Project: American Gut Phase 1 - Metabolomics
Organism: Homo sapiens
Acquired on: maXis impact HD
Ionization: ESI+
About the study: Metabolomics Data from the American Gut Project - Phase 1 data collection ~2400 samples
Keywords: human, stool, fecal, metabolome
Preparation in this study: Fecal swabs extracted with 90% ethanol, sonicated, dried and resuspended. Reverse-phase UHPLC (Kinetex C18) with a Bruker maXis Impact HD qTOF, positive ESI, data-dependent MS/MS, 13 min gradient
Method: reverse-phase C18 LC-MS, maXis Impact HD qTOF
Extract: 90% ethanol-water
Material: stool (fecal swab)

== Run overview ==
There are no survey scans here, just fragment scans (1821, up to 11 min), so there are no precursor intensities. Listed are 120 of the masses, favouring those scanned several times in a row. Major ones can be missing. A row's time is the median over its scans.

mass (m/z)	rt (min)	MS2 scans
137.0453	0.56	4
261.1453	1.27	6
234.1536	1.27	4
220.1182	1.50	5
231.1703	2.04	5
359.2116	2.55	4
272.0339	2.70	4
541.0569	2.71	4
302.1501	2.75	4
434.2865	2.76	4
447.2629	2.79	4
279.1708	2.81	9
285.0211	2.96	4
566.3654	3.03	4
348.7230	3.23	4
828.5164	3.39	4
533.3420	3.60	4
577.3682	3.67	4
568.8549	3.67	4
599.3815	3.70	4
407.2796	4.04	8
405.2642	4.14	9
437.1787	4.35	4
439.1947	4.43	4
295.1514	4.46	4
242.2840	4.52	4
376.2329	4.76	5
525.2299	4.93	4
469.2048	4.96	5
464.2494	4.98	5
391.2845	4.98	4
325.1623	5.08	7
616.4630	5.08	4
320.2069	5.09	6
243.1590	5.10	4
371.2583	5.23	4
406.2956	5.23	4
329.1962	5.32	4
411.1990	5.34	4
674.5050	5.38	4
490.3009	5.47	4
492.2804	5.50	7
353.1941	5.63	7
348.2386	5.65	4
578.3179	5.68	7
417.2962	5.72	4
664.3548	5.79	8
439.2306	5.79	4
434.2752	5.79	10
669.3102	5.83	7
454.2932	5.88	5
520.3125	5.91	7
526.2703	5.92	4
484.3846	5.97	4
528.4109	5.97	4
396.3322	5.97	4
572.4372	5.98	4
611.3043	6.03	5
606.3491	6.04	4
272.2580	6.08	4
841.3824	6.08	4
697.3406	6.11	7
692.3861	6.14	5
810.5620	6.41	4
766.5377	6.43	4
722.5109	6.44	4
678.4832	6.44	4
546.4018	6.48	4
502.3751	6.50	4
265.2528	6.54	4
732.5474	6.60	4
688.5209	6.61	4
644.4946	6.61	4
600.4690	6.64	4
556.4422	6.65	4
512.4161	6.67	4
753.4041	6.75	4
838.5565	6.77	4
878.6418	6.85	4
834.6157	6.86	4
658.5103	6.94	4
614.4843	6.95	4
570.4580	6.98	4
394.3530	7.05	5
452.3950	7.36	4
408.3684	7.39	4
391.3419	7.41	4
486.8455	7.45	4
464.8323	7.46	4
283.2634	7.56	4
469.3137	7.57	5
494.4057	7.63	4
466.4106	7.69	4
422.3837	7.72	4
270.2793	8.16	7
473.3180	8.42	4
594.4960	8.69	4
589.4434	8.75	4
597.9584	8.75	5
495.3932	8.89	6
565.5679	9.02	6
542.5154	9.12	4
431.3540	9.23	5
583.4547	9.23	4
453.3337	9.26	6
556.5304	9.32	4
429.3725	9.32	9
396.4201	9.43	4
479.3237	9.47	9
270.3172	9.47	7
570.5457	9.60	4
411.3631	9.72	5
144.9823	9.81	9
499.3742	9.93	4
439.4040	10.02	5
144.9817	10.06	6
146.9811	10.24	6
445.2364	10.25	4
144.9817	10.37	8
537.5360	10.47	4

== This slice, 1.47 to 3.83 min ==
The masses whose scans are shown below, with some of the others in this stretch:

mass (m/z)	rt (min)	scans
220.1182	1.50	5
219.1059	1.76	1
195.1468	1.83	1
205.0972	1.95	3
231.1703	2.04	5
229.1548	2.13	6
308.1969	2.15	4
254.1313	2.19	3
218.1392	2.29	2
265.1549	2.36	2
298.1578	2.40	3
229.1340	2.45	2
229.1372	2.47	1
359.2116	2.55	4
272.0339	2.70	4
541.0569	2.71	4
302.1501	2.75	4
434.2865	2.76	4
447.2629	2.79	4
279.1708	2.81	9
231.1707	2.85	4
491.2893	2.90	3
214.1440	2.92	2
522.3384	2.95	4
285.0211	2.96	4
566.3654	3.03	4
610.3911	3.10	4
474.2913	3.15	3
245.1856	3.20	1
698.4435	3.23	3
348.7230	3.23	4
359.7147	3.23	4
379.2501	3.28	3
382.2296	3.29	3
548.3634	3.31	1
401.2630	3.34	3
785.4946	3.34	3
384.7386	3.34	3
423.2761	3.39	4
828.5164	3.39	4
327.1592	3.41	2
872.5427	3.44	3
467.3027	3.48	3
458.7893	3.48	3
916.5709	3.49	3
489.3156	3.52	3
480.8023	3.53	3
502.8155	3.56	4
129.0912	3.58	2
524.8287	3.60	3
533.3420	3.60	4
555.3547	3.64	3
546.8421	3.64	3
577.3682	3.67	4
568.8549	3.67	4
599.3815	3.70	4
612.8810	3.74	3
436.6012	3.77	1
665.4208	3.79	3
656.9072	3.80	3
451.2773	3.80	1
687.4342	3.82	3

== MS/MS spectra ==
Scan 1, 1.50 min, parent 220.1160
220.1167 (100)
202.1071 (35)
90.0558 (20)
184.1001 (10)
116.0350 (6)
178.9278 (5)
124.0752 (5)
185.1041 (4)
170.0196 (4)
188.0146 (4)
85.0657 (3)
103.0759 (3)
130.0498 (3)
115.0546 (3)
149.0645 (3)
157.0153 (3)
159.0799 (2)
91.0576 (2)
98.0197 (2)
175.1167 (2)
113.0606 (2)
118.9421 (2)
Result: Ion formula probably C12H15N2O2+. The selected precursor is its M+1 isotope peak.

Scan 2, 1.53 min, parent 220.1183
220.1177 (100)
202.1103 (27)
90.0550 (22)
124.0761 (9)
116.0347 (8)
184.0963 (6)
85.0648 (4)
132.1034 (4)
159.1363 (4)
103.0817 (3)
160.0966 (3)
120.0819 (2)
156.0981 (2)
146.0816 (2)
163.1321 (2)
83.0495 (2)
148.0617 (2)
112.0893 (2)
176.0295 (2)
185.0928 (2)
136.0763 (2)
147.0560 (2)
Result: The ion is C9H18NO5+. Confidence 0.98. Class: Organooxygen compounds. A better scan would help confirm this.
Peak formulas, by exact mass:
83.0495 C5H7O+ (loss of C4H11NO4)
85.0648 C5H9O+ (loss of C4H9NO4)
90.0550 C3H8NO2+ (loss of C6H10O3)
116.0347 C4H6NO3+ (loss of C5H12O2)
124.0761 C7H10NO+
136.0763 C8H10NO+
146.0816 C6H12NO3+ (loss of C3H6O2)
160.0966 C7H14NO3+ (loss of C2H4O2)
184.0963 C9H14NO3+ (loss of 2 H2O)
220.1177 precursor

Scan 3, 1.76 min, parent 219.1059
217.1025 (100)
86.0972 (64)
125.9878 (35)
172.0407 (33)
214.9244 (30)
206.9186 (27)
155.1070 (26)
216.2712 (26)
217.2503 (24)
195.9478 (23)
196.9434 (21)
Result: Small ions: 155.1070 C9H15O2+. No confident formula. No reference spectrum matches.

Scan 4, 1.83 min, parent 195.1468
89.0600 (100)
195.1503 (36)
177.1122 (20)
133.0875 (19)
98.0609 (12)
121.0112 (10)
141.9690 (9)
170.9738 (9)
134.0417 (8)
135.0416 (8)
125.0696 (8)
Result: The ion is C9H20N2NaO+. Another ion of the same compound would help confirm this.

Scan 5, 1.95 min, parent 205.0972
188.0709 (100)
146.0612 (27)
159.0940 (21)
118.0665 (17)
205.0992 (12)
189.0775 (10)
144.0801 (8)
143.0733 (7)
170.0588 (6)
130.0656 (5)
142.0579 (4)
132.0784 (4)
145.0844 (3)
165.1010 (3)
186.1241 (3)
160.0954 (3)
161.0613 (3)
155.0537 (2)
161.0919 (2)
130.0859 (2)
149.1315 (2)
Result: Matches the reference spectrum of Tryptophan. Formula C11H12N2O2, ion [M+H]+, structure NC(Cc1c[nH]c2ccccc12)C(=O)O. Could also be O=C(O)CNCc1c[nH]c2ccccc12. Compound class: Organoheterocyclic compounds / Indoles and derivatives.
Peak formulas, by exact mass:
130.0656 C9H8N+ (loss of C2H5NO2)
144.0801 C10H10N+ (loss of CH3NO2)
170.0588 C11H8NO+ (loss of H2O + NH3)
188.0709 C11H10NO2+ (loss of NH3)
205.0992 precursor

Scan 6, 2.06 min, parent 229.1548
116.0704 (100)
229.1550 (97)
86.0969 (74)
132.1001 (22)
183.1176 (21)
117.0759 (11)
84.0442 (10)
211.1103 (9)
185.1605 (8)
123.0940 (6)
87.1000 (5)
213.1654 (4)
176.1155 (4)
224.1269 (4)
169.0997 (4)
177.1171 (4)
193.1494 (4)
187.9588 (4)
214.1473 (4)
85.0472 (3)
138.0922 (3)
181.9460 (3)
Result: C11H21N2O3+; most likely C11H20N2O3 as [M+H]+. No structure assigned. Confidence 0.96. Class: Carboxylic acids and derivatives.
Structure candidates for C11H20N2O3 [M+H]+, most likely first:
H-Ile-Pro-OH, CCC(C)C(N)C(=O)N1CCCC1C(=O)O, p=0.14
Leucylproline, CC(C)CC(N)C(=O)N1CCCC1C(=O)O, p=0.11
other, p=0.75
Peak formulas, by exact mass:
84.0442 C4H6NO+ (loss of C7H15NO2)
86.0969 C5H12N+ (loss of C6H9NO3)
116.0704 C5H10NO2+ (loss of C6H11NO)
229.1550 precursor

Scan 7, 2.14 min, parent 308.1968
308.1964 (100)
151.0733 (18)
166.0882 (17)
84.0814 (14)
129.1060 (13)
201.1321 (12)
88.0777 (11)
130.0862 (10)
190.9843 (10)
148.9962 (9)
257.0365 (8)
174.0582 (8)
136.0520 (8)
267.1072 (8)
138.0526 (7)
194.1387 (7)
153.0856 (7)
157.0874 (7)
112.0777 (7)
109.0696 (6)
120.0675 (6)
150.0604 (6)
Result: Ion formula probably C16H26N3O3+.

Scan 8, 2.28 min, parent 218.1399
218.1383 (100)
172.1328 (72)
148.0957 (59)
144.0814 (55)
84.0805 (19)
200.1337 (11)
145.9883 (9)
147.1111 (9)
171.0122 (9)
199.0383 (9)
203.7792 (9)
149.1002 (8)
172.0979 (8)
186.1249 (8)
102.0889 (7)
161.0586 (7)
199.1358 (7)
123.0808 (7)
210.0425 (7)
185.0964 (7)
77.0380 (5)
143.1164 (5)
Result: Ion formula probably C10H20NO4+. Confidence 0.81. Class: Carboxylic acids and derivatives.
Peak formulas, by exact mass:
77.0380 C6H5+
84.0805 C5H10N+ (loss of C5H10O4)
123.0808 C8H11O+
148.0957 C6H14NO3+ (loss of C4H6O)
172.1328 C9H18NO2+ (loss of CH2O2)
218.1383 precursor

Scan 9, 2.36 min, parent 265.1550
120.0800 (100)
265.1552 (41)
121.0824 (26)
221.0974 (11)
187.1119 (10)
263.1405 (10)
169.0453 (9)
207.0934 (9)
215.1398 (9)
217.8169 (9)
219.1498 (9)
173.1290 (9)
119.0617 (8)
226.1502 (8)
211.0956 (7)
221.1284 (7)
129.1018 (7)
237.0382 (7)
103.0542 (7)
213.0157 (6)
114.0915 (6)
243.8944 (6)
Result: C14H21N2O3+; most likely C14H20N2O3 as [M+H]+. No structure assigned. Confidence 0.91. Class: Carboxylic acids and derivatives.
Structure candidates for C14H20N2O3 [M+H]+, most likely first:
Phenylalanylvaline, CC(C)C(NC(=O)C(N)Cc1ccccc1)C(=O)O, p=0.28
other, p=0.72
Peak formulas, by exact mass:
103.0542 C8H7+ (loss of C6H14N2O3)
114.0915 C6H12NO+ (loss of C8H9NO2)
120.0800 C8H10N+ (loss of C6H11NO3)
129.1018 C6H13N2O+ (loss of C8H8O2)
173.1290 C8H17N2O2+ (loss of C6H4O)
187.1119 C13H15O+ (loss of CH6N2O2)
215.1398 C10H19N2O3+ (loss of C4H2)
219.1498 C13H19N2O+ (loss of CH2O2)
221.1284 C12H17N2O2+ (loss of C2H4O)
265.1552 precursor

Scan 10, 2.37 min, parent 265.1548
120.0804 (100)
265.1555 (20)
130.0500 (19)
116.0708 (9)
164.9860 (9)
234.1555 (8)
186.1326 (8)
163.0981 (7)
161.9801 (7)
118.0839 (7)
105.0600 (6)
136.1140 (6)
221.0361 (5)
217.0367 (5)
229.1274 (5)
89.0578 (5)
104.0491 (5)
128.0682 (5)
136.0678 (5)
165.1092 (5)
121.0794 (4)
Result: C14H21N2O3+; most likely C14H20N2O3 as [M+H]+. No structure assigned. Confidence 0.95. Class: Carboxylic acids and derivatives.
Peak formulas, by exact mass:
104.0491 C7H6N+ (loss of C7H15NO3)
116.0708 C5H10NO2+ (loss of C9H11NO)
120.0804 C8H10N+ (loss of C6H11NO3)
130.0500 C5H8NO3+ (loss of C9H13N)
265.1555 precursor

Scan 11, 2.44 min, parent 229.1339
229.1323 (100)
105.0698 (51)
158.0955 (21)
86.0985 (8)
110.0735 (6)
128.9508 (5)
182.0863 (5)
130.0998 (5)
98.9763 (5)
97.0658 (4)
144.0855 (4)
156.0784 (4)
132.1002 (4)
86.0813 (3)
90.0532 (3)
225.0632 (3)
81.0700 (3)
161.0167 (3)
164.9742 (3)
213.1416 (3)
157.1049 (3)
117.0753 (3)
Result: C14H17N2O+; most likely C14H16N2O as [M+H]+. No structure assigned. Confidence 0.82.
Peak formulas, by exact mass:
81.0700 C6H9+ (loss of C8H8N2O)
105.0698 C8H9+ (loss of C6H8N2O)
158.0955 C11H12N+ (loss of C3H5NO)
229.1323 precursor

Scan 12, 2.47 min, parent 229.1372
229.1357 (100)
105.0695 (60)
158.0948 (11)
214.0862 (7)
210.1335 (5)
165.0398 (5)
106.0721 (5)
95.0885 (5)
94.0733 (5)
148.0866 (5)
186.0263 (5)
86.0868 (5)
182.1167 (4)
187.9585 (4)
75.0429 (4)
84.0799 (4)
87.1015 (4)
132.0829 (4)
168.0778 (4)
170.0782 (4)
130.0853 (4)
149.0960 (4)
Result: Small ions: 84.0799 C5H10N+. No confident formula. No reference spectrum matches.

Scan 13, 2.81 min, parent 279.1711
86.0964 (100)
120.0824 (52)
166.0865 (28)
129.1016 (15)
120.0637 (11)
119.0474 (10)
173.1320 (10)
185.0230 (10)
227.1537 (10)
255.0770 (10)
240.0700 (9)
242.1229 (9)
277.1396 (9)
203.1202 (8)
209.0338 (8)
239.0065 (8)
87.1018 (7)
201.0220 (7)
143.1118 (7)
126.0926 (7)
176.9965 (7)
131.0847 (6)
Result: C15H23N2O3+; most likely C15H22N2O3 as [M+H]+. No structure assigned. Confidence 0.95. Class: Carboxylic acids and derivatives.
Structure candidates for C15H22N2O3 [M+H]+, most likely first:
H-Leu-Phe-OH, CC(C)CC(N)C(=O)NC(Cc1ccccc1)C(=O)O, p=0.13
other, p=0.87
Peak formulas, by exact mass:
86.0964 C5H12N+ (loss of C10H11NO3)
129.1016 C6H13N2O+ (loss of C9H10O2)
131.0847 C10H11+ (loss of C5H12N2O3)
166.0865 C9H12NO2+ (loss of C6H11NO)
173.1320 C13H17+ (loss of C2H6N2O3)

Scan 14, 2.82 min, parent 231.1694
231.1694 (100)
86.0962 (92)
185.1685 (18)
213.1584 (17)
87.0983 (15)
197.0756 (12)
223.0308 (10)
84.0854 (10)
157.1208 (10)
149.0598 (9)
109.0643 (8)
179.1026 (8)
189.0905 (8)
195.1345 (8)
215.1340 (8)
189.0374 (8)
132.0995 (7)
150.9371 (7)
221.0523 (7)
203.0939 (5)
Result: C11H23N2O3+; most likely C11H22N2O3 as [M+H]+. No structure assigned. Confidence 0.91. Class: Carboxylic acids and derivatives.
Structure candidates for C11H22N2O3 [M+H]+, most likely first:
Valylleucine, CC(C)CC(NC(=O)C(N)C(C)C)C(=O)O, p=0.12
Leucylvaline, CC(C)CC(N)C(=O)NC(C(=O)O)C(C)C, p=0.06
2-(butan-2-ylcarbamoylamino)-4-methylpentanoic acid, CCC(C)NC(=O)NC(CC(C)C)C(=O)O, p=0.03
other, p=0.79
Peak formulas, by exact mass:
86.0962 C5H12N+ (loss of C6H11NO3)
109.0643 C7H9O+
213.1584 C11H21N2O2+ (loss of H2O)
231.1694 precursor

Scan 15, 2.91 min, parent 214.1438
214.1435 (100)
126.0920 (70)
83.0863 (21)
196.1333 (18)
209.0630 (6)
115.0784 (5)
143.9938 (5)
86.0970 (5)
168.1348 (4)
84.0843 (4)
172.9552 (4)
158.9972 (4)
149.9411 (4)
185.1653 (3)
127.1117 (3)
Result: The ion is C11H20NO3+. Confidence 1.00.
Peak formulas, by exact mass:
83.0863 C6H11+ (loss of C5H9NO3)
86.0970 C5H12N+ (loss of C6H8O3)
126.0920 C7H12NO+ (loss of C4H8O2)
127.1117 C8H15O+ (loss of C3H5NO2)
196.1333 C11H18NO2+ (loss of H2O)
214.1435 precursor

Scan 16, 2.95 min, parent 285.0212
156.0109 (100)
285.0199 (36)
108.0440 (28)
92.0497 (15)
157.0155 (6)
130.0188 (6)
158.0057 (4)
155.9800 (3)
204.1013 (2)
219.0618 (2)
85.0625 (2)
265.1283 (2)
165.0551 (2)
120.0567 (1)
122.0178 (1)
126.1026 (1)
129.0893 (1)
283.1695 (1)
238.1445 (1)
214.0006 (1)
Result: Best structure, with high confidence: Sulfachloropyridazine, Nc1ccc(S(=O)(=O)Nc2ccc(Cl)nn2)cc1 (C10H9ClN4O2S, [M+H]+). Confidence 0.90. Class: Benzene and substituted derivatives.
Structure candidates for C10H9ClN4O2S [M+H]+, most likely first:
Sulfachloropyridazine, Nc1ccc(S(=O)(=O)Nc2ccc(Cl)nn2)cc1, p=0.90
Sulfaclozine, Nc1ccc(S(=O)(=O)Nc2cncc(Cl)n2)cc1, p=0.04
other, p=0.06
Peak formulas, by exact mass:
92.0497 C6H6N+ (loss of C4H4ClN3O2S)
108.0440 C6H6NO+ (loss of C4H4ClN3OS)
156.0109 C6H6NO2S+ (loss of C4H4ClN3)
285.0199 precursor

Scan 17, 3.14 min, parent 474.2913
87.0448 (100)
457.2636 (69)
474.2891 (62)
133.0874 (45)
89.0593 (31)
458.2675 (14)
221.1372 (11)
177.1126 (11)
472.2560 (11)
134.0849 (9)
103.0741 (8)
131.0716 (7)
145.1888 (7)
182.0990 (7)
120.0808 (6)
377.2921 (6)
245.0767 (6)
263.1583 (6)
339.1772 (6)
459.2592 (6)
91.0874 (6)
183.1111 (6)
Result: The ion is C20H44NO11+. Confidence 0.99. Class: Organooxygen compounds.
Peak formulas, by exact mass:
87.0448 C4H7O2+
89.0593 C4H9O2+
221.1372 C10H21O5+
457.2636 C20H41O11+ (loss of NH3)
474.2891 precursor

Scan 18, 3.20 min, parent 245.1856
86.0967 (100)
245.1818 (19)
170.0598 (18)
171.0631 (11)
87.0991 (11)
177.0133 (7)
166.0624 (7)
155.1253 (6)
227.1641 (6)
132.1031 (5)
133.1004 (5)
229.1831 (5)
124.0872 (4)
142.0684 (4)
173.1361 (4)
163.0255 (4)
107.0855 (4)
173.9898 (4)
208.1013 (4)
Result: C12H25N2O3+; most likely C12H24N2O3 as [M+H]+. No structure assigned. Confidence 0.92. Class: Carboxylic acids and derivatives.
Structure candidates for C12H24N2O3 [M+H]+, most likely first:
Leucylleucine, CC(C)CC(N)C(=O)NC(CC(C)C)C(=O)O, p=0.34
H-Leu-Ile-OH, CCC(C)C(NC(=O)C(N)CC(C)C)C(=O)O, p=0.06
H-Ile-Leu-OH, CCC(C)C(N)C(=O)NC(CC(C)C)C(=O)O, p=0.03
other, p=0.57
Peak formulas, by exact mass:
86.0967 C5H12N+ (loss of C7H13NO3)

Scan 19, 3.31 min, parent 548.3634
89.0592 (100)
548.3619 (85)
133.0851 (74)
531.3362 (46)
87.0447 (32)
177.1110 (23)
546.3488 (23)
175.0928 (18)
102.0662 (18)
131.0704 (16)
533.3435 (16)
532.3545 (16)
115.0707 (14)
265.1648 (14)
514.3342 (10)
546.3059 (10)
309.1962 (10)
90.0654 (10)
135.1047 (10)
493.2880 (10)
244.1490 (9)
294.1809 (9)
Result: The ion is C24H54NO12+. Confidence 0.98. Class: Organooxygen compounds.
Peak formulas, by exact mass:
87.0447 C4H7O2+
89.0592 C4H9O2+
131.0704 C6H11O3+
265.1648 C12H25O6+
531.3362 C24H51O12+ (loss of NH3)
548.3619 precursor

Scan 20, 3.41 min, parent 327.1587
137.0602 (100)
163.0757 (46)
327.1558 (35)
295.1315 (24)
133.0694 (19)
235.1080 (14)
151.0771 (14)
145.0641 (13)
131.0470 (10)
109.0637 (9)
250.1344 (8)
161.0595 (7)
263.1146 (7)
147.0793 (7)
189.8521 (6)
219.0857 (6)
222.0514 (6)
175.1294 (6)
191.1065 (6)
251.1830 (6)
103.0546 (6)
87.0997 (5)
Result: The ion is C20H23O4+. Confidence 1.00.
Peak formulas, by exact mass:
103.0546 C8H7+
109.0637 C7H9O+
137.0602 C8H9O2+ (loss of C12H14O2)
145.0641 C10H9O+ (loss of C10H14O3)
147.0793 C10H11O+ (loss of C10H12O3)
161.0595 C10H9O2+ (loss of C10H14O2)
163.0757 C10H11O2+ (loss of C10H12O2)
191.1065 C12H15O2+ (loss of C8H8O2)
295.1315 C19H19O3+ (loss of CH4O)
327.1558 precursor

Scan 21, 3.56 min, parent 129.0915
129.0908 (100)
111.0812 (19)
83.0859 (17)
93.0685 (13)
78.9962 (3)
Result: C7H13O2+; most likely C7H12O2 as [M+H]+. No structure assigned. Confidence 0.96.
Structure candidates for C7H12O2 [M+H]+, most likely first:
Cyclohexanecarboxylic acid, O=C(O)C1CCCCC1, p=0.16
Heptan-2,5-dione, CCC(=O)CCC(C)=O, p=0.03
other, p=0.81
Peak formulas, by exact mass:
83.0859 C6H11+ (loss of CH2O2)
111.0812 C7H11O+ (loss of H2O)
129.0908 precursor

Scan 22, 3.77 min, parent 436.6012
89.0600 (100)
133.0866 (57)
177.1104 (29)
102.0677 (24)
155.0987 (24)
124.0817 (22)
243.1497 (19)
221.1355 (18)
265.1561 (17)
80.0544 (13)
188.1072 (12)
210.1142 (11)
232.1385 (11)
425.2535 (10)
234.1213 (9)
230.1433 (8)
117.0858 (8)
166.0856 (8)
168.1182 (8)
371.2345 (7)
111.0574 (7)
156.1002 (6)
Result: Small ions: 89.0600 C4H9O2+. Possible markers: 89.0600 (polyethylene glycol unit). No confident formula. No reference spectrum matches.

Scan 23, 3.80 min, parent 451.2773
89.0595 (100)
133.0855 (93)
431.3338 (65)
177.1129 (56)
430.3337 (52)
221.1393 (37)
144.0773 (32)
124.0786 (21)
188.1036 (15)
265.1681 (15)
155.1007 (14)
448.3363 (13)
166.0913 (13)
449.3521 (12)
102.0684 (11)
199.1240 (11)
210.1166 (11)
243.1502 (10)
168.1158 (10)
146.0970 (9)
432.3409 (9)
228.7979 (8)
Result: Small ions: 146.0970 C10H12N+, 89.0595 C4H9O2+. Possible markers: 89.0595 (polyethylene glycol unit). No confident formula. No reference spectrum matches.

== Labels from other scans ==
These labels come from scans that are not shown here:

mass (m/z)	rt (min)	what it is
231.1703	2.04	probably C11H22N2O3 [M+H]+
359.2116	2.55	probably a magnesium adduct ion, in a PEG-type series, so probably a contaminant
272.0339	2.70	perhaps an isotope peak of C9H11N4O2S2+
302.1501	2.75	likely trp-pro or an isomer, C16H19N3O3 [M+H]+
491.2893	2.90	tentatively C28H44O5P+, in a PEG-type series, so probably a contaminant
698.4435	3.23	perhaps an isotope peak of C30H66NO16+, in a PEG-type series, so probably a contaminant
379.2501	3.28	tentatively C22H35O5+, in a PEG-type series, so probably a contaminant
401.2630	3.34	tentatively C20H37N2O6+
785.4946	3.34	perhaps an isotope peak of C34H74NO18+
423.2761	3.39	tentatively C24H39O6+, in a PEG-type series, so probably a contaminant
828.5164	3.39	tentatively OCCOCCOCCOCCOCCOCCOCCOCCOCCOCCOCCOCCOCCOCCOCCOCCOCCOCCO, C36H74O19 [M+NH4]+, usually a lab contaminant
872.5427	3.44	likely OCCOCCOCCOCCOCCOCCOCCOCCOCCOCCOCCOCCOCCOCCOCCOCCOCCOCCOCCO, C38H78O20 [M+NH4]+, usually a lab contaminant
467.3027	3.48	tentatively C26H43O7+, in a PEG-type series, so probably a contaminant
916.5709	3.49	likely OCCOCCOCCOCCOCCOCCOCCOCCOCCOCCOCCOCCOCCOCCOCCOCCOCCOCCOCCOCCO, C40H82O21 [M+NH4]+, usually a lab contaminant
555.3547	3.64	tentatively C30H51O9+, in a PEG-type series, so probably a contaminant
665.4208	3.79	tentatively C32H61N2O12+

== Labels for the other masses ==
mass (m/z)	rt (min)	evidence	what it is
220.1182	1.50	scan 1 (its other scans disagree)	perhaps an isotope peak of C12H15N2O2+
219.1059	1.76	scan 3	not assigned
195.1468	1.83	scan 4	probably C9H20N2NaO+
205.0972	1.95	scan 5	putatively Tryptophan or an isomer, C11H12N2O2 [M+H]+
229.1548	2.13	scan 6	probably C11H20N2O3 [M+H]+
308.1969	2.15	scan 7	tentatively C16H26N3O3+
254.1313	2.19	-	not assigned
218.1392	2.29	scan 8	tentatively C10H20NO4+
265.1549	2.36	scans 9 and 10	probably C14H20N2O3 [M+H]+
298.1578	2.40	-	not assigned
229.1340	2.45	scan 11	probably C14H16N2O [M+H]+
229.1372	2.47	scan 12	not assigned
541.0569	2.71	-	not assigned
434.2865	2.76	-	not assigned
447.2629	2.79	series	likely a PEG-type polymer or detergent, one of a series with steps of C2H4O
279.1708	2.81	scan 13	probably C15H22N2O3 [M+H]+
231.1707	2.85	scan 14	probably C11H22N2O3 [M+H]+
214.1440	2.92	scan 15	C11H20NO3+
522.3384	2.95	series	likely a PEG-type polymer or detergent, one of a series with steps of C2H4O
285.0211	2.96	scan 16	Sulfachloropyridazine, C10H9ClN4O2S [M+H]+, often an added standard
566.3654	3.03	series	likely a PEG-type polymer or detergent, one of a series with steps of C2H4O
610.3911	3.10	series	likely a PEG-type polymer or detergent, one of a series with steps of C2H4O
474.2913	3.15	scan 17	C20H44NO11+, in a PEG-type series, so probably a contaminant
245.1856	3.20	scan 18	probably C12H24N2O3 [M+H]+
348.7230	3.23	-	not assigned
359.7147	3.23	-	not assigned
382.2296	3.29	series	likely a PEG-type polymer or detergent, one of a series with steps of C2H4O
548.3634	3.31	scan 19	C24H54NO12+
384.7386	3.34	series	likely a PEG-type polymer or detergent, one of a series with steps of C2H4O
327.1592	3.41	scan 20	C20H23O4+
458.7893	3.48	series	likely a PEG-type polymer or detergent, one of a series with steps of C2H4O
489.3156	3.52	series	likely a PEG-type polymer or detergent, one of a series with steps of C2H4O
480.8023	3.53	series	likely a PEG-type polymer or detergent, one of a series with steps of C2H4O
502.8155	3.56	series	likely a PEG-type polymer or detergent, one of a series with steps of C2H4O
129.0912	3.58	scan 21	probably C7H12O2 [M+H]+
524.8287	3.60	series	likely a PEG-type polymer or detergent, one of a series with steps of C2H4O
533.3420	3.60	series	likely a PEG-type polymer or detergent, one of a series with steps of C2H4O
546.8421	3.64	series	likely a PEG-type polymer or detergent, one of a series with steps of C2H4O
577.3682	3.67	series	likely a PEG-type polymer or detergent, one of a series with steps of C2H4O
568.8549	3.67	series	likely a PEG-type polymer or detergent, one of a series with steps of C2H4O
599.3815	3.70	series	likely a PEG-type polymer or detergent, one of a series with steps of C2H4O
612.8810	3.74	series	likely a PEG-type polymer or detergent, one of a series with steps of C2H4O
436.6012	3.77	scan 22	not assigned
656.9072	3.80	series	likely a PEG-type polymer or detergent, one of a series with steps of C2H4O
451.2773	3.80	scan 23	not assigned
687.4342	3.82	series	likely a PEG-type polymer or detergent, one of a series with steps of C2H4O